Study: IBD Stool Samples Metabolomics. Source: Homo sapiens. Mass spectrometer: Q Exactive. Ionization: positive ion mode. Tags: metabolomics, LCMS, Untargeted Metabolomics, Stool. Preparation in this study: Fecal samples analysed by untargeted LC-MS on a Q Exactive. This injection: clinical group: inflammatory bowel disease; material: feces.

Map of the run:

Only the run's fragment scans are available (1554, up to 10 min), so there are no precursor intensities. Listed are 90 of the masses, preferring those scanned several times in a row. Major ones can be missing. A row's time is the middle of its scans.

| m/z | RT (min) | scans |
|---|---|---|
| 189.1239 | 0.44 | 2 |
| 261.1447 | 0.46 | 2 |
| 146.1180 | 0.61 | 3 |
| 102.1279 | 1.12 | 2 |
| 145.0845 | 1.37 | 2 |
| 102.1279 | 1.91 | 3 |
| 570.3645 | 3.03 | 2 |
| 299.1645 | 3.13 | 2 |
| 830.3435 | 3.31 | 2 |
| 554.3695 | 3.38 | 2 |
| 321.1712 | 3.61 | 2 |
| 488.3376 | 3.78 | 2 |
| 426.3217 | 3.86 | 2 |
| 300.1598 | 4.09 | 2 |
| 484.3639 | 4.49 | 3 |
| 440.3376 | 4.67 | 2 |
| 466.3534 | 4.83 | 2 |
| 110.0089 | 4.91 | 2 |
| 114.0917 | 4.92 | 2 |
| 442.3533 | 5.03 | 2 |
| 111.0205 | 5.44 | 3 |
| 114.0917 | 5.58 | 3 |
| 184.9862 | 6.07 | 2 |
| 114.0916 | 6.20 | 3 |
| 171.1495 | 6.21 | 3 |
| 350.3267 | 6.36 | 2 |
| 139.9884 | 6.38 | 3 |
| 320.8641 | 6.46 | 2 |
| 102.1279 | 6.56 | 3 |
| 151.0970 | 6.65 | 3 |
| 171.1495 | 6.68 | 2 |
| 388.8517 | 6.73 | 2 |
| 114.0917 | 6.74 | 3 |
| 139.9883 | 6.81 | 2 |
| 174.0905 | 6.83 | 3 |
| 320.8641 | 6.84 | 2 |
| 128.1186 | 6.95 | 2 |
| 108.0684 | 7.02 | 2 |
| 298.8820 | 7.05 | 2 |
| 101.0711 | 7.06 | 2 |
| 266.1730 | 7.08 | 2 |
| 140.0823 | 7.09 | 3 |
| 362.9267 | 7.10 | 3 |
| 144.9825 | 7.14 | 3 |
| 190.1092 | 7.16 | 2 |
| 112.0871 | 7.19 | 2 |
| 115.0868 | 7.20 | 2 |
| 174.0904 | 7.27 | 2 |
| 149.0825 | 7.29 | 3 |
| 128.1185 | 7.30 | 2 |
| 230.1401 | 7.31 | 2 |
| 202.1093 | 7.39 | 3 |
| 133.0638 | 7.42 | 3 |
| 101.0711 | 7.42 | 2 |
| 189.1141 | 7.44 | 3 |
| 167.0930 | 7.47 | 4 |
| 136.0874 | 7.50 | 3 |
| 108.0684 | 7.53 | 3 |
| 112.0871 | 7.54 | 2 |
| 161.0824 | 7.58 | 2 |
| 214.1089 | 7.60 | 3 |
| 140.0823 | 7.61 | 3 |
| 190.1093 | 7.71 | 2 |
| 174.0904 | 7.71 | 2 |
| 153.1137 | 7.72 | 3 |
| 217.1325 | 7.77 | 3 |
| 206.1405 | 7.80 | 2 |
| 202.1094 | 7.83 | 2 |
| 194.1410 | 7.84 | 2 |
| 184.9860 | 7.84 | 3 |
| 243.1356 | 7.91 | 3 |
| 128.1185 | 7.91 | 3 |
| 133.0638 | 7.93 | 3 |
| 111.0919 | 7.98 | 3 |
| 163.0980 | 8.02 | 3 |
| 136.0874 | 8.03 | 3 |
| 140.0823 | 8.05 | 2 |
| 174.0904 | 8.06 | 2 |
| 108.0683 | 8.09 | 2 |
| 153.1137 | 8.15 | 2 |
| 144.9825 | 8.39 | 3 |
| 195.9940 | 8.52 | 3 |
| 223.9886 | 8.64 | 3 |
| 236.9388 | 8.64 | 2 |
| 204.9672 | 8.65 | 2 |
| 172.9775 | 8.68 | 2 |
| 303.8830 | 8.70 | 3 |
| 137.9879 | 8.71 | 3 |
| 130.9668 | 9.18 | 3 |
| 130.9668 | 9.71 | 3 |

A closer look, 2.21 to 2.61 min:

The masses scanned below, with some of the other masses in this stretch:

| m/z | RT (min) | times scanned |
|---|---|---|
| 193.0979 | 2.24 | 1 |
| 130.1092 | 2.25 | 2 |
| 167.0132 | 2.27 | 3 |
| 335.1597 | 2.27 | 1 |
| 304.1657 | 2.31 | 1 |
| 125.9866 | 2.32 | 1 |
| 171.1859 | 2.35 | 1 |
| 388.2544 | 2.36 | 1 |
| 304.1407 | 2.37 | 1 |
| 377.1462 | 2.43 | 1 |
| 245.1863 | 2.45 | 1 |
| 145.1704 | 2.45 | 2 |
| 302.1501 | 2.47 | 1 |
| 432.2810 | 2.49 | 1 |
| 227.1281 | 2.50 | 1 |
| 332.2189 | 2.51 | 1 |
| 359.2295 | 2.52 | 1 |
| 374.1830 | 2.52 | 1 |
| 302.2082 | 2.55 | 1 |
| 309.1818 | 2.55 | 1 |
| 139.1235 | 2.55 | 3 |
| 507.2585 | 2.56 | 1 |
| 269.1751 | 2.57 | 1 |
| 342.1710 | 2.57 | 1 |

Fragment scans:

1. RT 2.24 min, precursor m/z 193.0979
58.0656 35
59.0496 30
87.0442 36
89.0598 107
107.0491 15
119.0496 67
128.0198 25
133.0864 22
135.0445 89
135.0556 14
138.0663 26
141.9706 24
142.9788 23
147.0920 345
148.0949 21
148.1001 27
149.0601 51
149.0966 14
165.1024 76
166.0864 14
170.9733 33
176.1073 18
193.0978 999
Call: Assigned product ions: 165.1024 C9H13N2O+, 147.0920 C9H11N2+, 135.0445 C8H7O2+. Likely formula C10H12N2O2 ([M+H]+, ion C10H13N2O2+). (p = 0.82)

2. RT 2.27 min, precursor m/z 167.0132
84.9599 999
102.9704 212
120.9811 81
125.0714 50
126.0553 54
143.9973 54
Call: Likely inorganic or metal-containing ion. (p = 0.80)

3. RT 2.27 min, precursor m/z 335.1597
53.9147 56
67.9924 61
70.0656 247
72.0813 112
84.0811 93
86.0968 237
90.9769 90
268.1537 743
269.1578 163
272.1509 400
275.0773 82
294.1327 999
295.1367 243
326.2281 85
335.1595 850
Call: Peaks explained: 294.1327 C14H17N5NaO+, 272.1509 C14H18N5O+, 268.1537 C13H19N5Na+, 70.0656 C4H8N+. [M+Na]+ of C16H20N6O, probably Tofacitinib, CC1CCN(C(=O)CC#N)CC1N(C)c1ncnc2[nH]ccc12. (p = 0.75). Likely class: Piperidines.
Ranked candidates for C16H20N6O [M+Na]+: Tofacitinib, CC1CCN(C(=O)CC#N)CC1N(C)c1ncnc2[nH]ccc12: 0.75 | CC1CCN(C(=O)CC#N)CC1C(N)=C1NC=Nc2[nH]ccc21: 0.05 | CCCN(CC1CCN1C(=O)CC#N)c1ncnc2[nH]ccc12: 0.03 | not listed: 0.17

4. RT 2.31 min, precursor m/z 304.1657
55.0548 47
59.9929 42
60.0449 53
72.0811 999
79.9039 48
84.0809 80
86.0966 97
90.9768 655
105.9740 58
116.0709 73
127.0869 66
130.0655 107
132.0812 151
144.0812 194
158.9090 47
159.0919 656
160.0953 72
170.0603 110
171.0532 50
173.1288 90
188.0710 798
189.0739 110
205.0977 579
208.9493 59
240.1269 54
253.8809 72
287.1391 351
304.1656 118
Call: Characteristic ions: 159.0919 tryptophan immonium, 72.0811 valine immonium. C16H21N3O3, [M+H]+: Val-trp or an isomer (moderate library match). CC(C)C(N)C(=O)NC(Cc1c[nH]c2ccccc12)C(=O)O. Class: Organic acids and derivatives > Carboxylic acids and derivatives.

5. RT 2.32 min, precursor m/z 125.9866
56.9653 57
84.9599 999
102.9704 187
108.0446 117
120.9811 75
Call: Probably not a sample metabolite as such: calcium adduct ion, CaC3H4NO2+. (p = 0.65)

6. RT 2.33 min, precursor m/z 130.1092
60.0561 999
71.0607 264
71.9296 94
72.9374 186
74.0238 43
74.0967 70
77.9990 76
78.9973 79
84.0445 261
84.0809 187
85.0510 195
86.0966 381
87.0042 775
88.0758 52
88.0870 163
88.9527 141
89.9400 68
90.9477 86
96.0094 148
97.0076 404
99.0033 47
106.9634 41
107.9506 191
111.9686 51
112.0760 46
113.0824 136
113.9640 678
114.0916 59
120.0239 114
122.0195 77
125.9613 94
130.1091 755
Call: Fragments: 88.0870 C3H10N3+, 71.0607 C3H7N2+. Likely formula C4H11N5 ([M+H]+, ion C4H12N5+). Some main peaks are unassigned, so the spectrum may be mixed.

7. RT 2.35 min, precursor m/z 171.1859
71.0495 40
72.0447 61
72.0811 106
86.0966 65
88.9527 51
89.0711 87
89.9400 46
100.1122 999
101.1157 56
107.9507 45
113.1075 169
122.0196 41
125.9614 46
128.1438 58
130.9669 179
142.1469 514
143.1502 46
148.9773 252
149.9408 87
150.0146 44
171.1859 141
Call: Fragment formulas: 113.1075 C6H13N2+, 100.1122 C6H14N+, 72.0811 C4H10N+. Likely formula C10H22N2 ([M+H]+, ion C10H23N2+). (p = 0.88).
Ranked candidates for C10H22N2 [M+H]+: N,N,N',N'-tetraethylethene-1,2-diamine, CCN(C=CN(CC)CC)CC: 0.17 | not listed: 0.83

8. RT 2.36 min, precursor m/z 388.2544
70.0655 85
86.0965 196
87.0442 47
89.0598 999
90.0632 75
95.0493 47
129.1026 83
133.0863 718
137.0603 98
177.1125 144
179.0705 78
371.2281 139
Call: Fragment formulas: 371.2281 C16H35O9+, 179.0705 C10H11O3+, 177.1125 C8H17O4+, 137.0603 C8H9O2+, 133.0863 C6H13O3+, 89.0598 C4H9O2+. [M+NH4]+ of C16H34O9, probably Octaethylene glycol, OCCOCCOCCOCCOCCOCCOCCOCCO. (p = 0.89). Likely class: Organooxygen compounds.
Ranked candidates for C16H34O9 [M+NH4]+: Octaethylene glycol, OCCOCCOCCOCCOCCOCCOCCOCCO: 0.89 | not listed: 0.11

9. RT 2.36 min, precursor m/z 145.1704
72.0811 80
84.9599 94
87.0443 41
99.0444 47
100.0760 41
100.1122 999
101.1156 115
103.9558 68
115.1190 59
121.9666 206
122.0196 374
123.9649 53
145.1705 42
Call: Assigned ions: 100.1122 C6H14N+, 72.0811 C4H10N+. Likely formula C8H20N2 ([M+H]+, ion C8H21N2+). (p = 0.92) Likely class: Organonitrogen compounds.

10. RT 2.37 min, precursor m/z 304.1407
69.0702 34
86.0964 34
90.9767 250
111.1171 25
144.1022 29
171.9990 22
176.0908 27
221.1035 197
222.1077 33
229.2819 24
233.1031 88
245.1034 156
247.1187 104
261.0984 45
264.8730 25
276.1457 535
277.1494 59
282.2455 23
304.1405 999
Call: Tentative composition C14H18N5O3+. This scan alone may not settle the call. (p = 0.74)

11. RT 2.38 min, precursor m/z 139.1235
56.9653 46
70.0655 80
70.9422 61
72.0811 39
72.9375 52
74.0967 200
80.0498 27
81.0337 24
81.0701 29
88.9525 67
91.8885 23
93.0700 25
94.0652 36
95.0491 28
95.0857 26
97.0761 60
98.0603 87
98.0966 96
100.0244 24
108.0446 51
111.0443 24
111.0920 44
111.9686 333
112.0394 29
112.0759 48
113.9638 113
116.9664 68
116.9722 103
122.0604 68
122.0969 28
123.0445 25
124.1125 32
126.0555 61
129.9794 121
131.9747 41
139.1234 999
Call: Tentative composition C8H15N2+. This spectrum alone may not be enough to confirm it.

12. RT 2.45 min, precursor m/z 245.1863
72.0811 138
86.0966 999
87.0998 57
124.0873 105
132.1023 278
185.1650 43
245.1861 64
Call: Marker ions: 86.0966 leucine/isoleucine immonium, 72.0811 valine immonium. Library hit: H-Leu-Ile-OH; C12H24N2O3; [M+H]+; CCC(C)C(NC(=O)C(N)CC(C)C)C(=O)O. Regioisomers cannot be ruled out by MS2. (Carboxylic acids and derivatives)

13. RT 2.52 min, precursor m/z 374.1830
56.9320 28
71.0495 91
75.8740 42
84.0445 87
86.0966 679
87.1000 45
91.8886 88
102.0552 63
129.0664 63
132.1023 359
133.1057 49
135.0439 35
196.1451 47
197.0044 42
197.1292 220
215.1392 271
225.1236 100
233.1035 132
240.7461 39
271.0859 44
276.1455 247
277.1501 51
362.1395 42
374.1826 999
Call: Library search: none. Candidate ion formulas, none certain: C18H24N5O4+, score 0.45. By mass alone: 132.1023 C6H14NO2+, 102.0552 C4H8NO2+, 86.0966 C5H12N+, 84.0445 C4H6NO+, 71.0495 C4H7O+. Possible markers: 86.0966 (leucine or isoleucine immonium).

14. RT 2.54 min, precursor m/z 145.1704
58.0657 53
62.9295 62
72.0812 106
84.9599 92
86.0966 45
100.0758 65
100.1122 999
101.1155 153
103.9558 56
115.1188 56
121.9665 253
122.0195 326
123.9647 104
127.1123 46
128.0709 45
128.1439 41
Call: Peaks explained: 100.1122 C6H14N+, 72.0812 C4H10N+, 58.0657 C3H8N+. Likely formula C8H20N2 ([M+H]+, ion C8H21N2+). (p = 0.91). Likely class: Organonitrogen compounds.
Ranked candidates for C8H20N2 [M+H]+: N,N'-diethylbutane-1,4-diamine, CCNCCCCNCC: 0.32 | not listed: 0.68

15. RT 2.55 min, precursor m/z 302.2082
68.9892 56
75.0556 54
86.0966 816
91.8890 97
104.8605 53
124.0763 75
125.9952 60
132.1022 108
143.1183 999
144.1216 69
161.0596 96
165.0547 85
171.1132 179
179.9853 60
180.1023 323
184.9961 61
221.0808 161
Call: Fragment formulas: 171.1132 C8H15N2O2+, 143.1183 C7H15N2O+, 86.0966 C5H12N+. Likely formula C14H27N3O4 ([M+H]+, ion C14H28N3O4+). (p = 0.96).
Ranked candidates for C14H27N3O4 [M+H]+: Gly-Ile-Ile, CCC(C)C(NC(=O)C(NC(=O)CN)C(C)CC)C(=O)O: 0.07 | Gly-Leu-Ile, CCC(C)C(NC(=O)C(CC(C)C)NC(=O)CN)C(=O)O: 0.04 | Gly-Ile-Leu, CCC(C)C(NC(=O)CN)C(=O)NC(CC(C)C)C(=O)O: 0.03 | not listed: 0.86

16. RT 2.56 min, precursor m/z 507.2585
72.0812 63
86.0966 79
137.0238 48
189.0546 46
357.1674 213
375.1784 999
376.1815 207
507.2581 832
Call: Peaks explained: 375.1784 C19H28NaO6+, 357.1674 C19H26NaO5+, 189.0546 C11H9O3+, 137.0238 C7H5O3+. Tentative composition C25H40NaO9+. (p = 0.64)

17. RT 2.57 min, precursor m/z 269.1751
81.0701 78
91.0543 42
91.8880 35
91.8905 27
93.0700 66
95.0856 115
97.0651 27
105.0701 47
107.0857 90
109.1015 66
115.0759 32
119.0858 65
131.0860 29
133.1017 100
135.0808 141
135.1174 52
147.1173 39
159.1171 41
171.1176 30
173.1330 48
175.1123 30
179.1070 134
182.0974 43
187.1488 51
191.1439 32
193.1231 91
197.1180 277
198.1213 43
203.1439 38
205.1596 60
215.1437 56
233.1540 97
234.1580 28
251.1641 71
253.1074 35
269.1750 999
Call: Fragment formulas: 233.1540 C15H21O2+, 197.1180 C11H17O3+, 179.1070 C11H15O2+, 135.0808 C9H11O+, 133.1017 C10H13+, 95.0856 C7H11+. Likely formula C15H24O4 ([M+H]+, ion C15H25O4+). (p = 0.83)

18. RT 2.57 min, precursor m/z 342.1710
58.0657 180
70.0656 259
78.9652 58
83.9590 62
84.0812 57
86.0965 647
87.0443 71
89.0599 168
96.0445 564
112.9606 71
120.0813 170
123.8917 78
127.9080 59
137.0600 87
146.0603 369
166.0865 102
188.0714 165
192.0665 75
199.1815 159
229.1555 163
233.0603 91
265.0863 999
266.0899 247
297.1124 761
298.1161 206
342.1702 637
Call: Ion formula C20H24NO4+; adduct and structure open. (p = 0.98)

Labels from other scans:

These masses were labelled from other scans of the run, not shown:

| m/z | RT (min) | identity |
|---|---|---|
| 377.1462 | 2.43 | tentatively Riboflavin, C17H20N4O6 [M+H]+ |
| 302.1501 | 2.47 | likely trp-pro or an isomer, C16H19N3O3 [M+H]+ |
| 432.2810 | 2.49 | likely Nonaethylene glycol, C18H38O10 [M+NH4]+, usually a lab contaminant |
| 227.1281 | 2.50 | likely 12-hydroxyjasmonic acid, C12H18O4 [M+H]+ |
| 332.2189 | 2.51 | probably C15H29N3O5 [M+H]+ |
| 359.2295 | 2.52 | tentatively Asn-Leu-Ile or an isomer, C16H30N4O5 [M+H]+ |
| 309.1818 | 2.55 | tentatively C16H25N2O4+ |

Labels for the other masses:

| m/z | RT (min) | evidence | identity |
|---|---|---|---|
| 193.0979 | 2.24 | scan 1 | probably C10H12N2O2 [M+H]+ |
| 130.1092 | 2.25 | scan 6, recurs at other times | probably C4H11N5 [M+H]+ (the spectrum may be mixed) (perhaps background, or a peak's tail) |
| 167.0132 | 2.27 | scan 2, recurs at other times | probably an inorganic or metal-containing ion (perhaps background, or a peak's tail) |
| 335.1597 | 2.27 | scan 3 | likely Tofacitinib, C16H20N6O [M+Na]+ |
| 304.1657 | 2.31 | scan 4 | tentatively Val-trp or an isomer, C16H21N3O3 [M+H]+ |
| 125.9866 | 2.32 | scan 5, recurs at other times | probably a calcium adduct ion (perhaps background, or a peak's tail) |
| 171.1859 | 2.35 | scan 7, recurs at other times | probably C10H22N2 [M+H]+ (perhaps background, or a peak's tail) |
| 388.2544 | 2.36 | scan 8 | likely Octaethylene glycol, C16H34O9 [M+NH4]+, usually a lab contaminant |
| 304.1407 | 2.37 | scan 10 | tentatively C14H18N5O3+ |
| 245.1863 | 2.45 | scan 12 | putatively H-Leu-Ile-OH or an isomer, C12H24N2O3 [M+H]+ |
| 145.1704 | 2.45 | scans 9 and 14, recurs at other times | probably C8H20N2 [M+H]+ (perhaps background, or a peak's tail) |
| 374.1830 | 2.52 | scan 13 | unlabelled |
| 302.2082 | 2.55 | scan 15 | probably C14H27N3O4 [M+H]+ |
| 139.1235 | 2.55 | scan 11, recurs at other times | tentatively C8H15N2+ (perhaps background, or a peak's tail) |
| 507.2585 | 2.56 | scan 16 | tentatively C25H40NaO9+ |
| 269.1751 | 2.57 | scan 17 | probably C15H24O4 [M+H]+ |
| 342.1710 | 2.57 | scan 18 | C20H24NO4+ |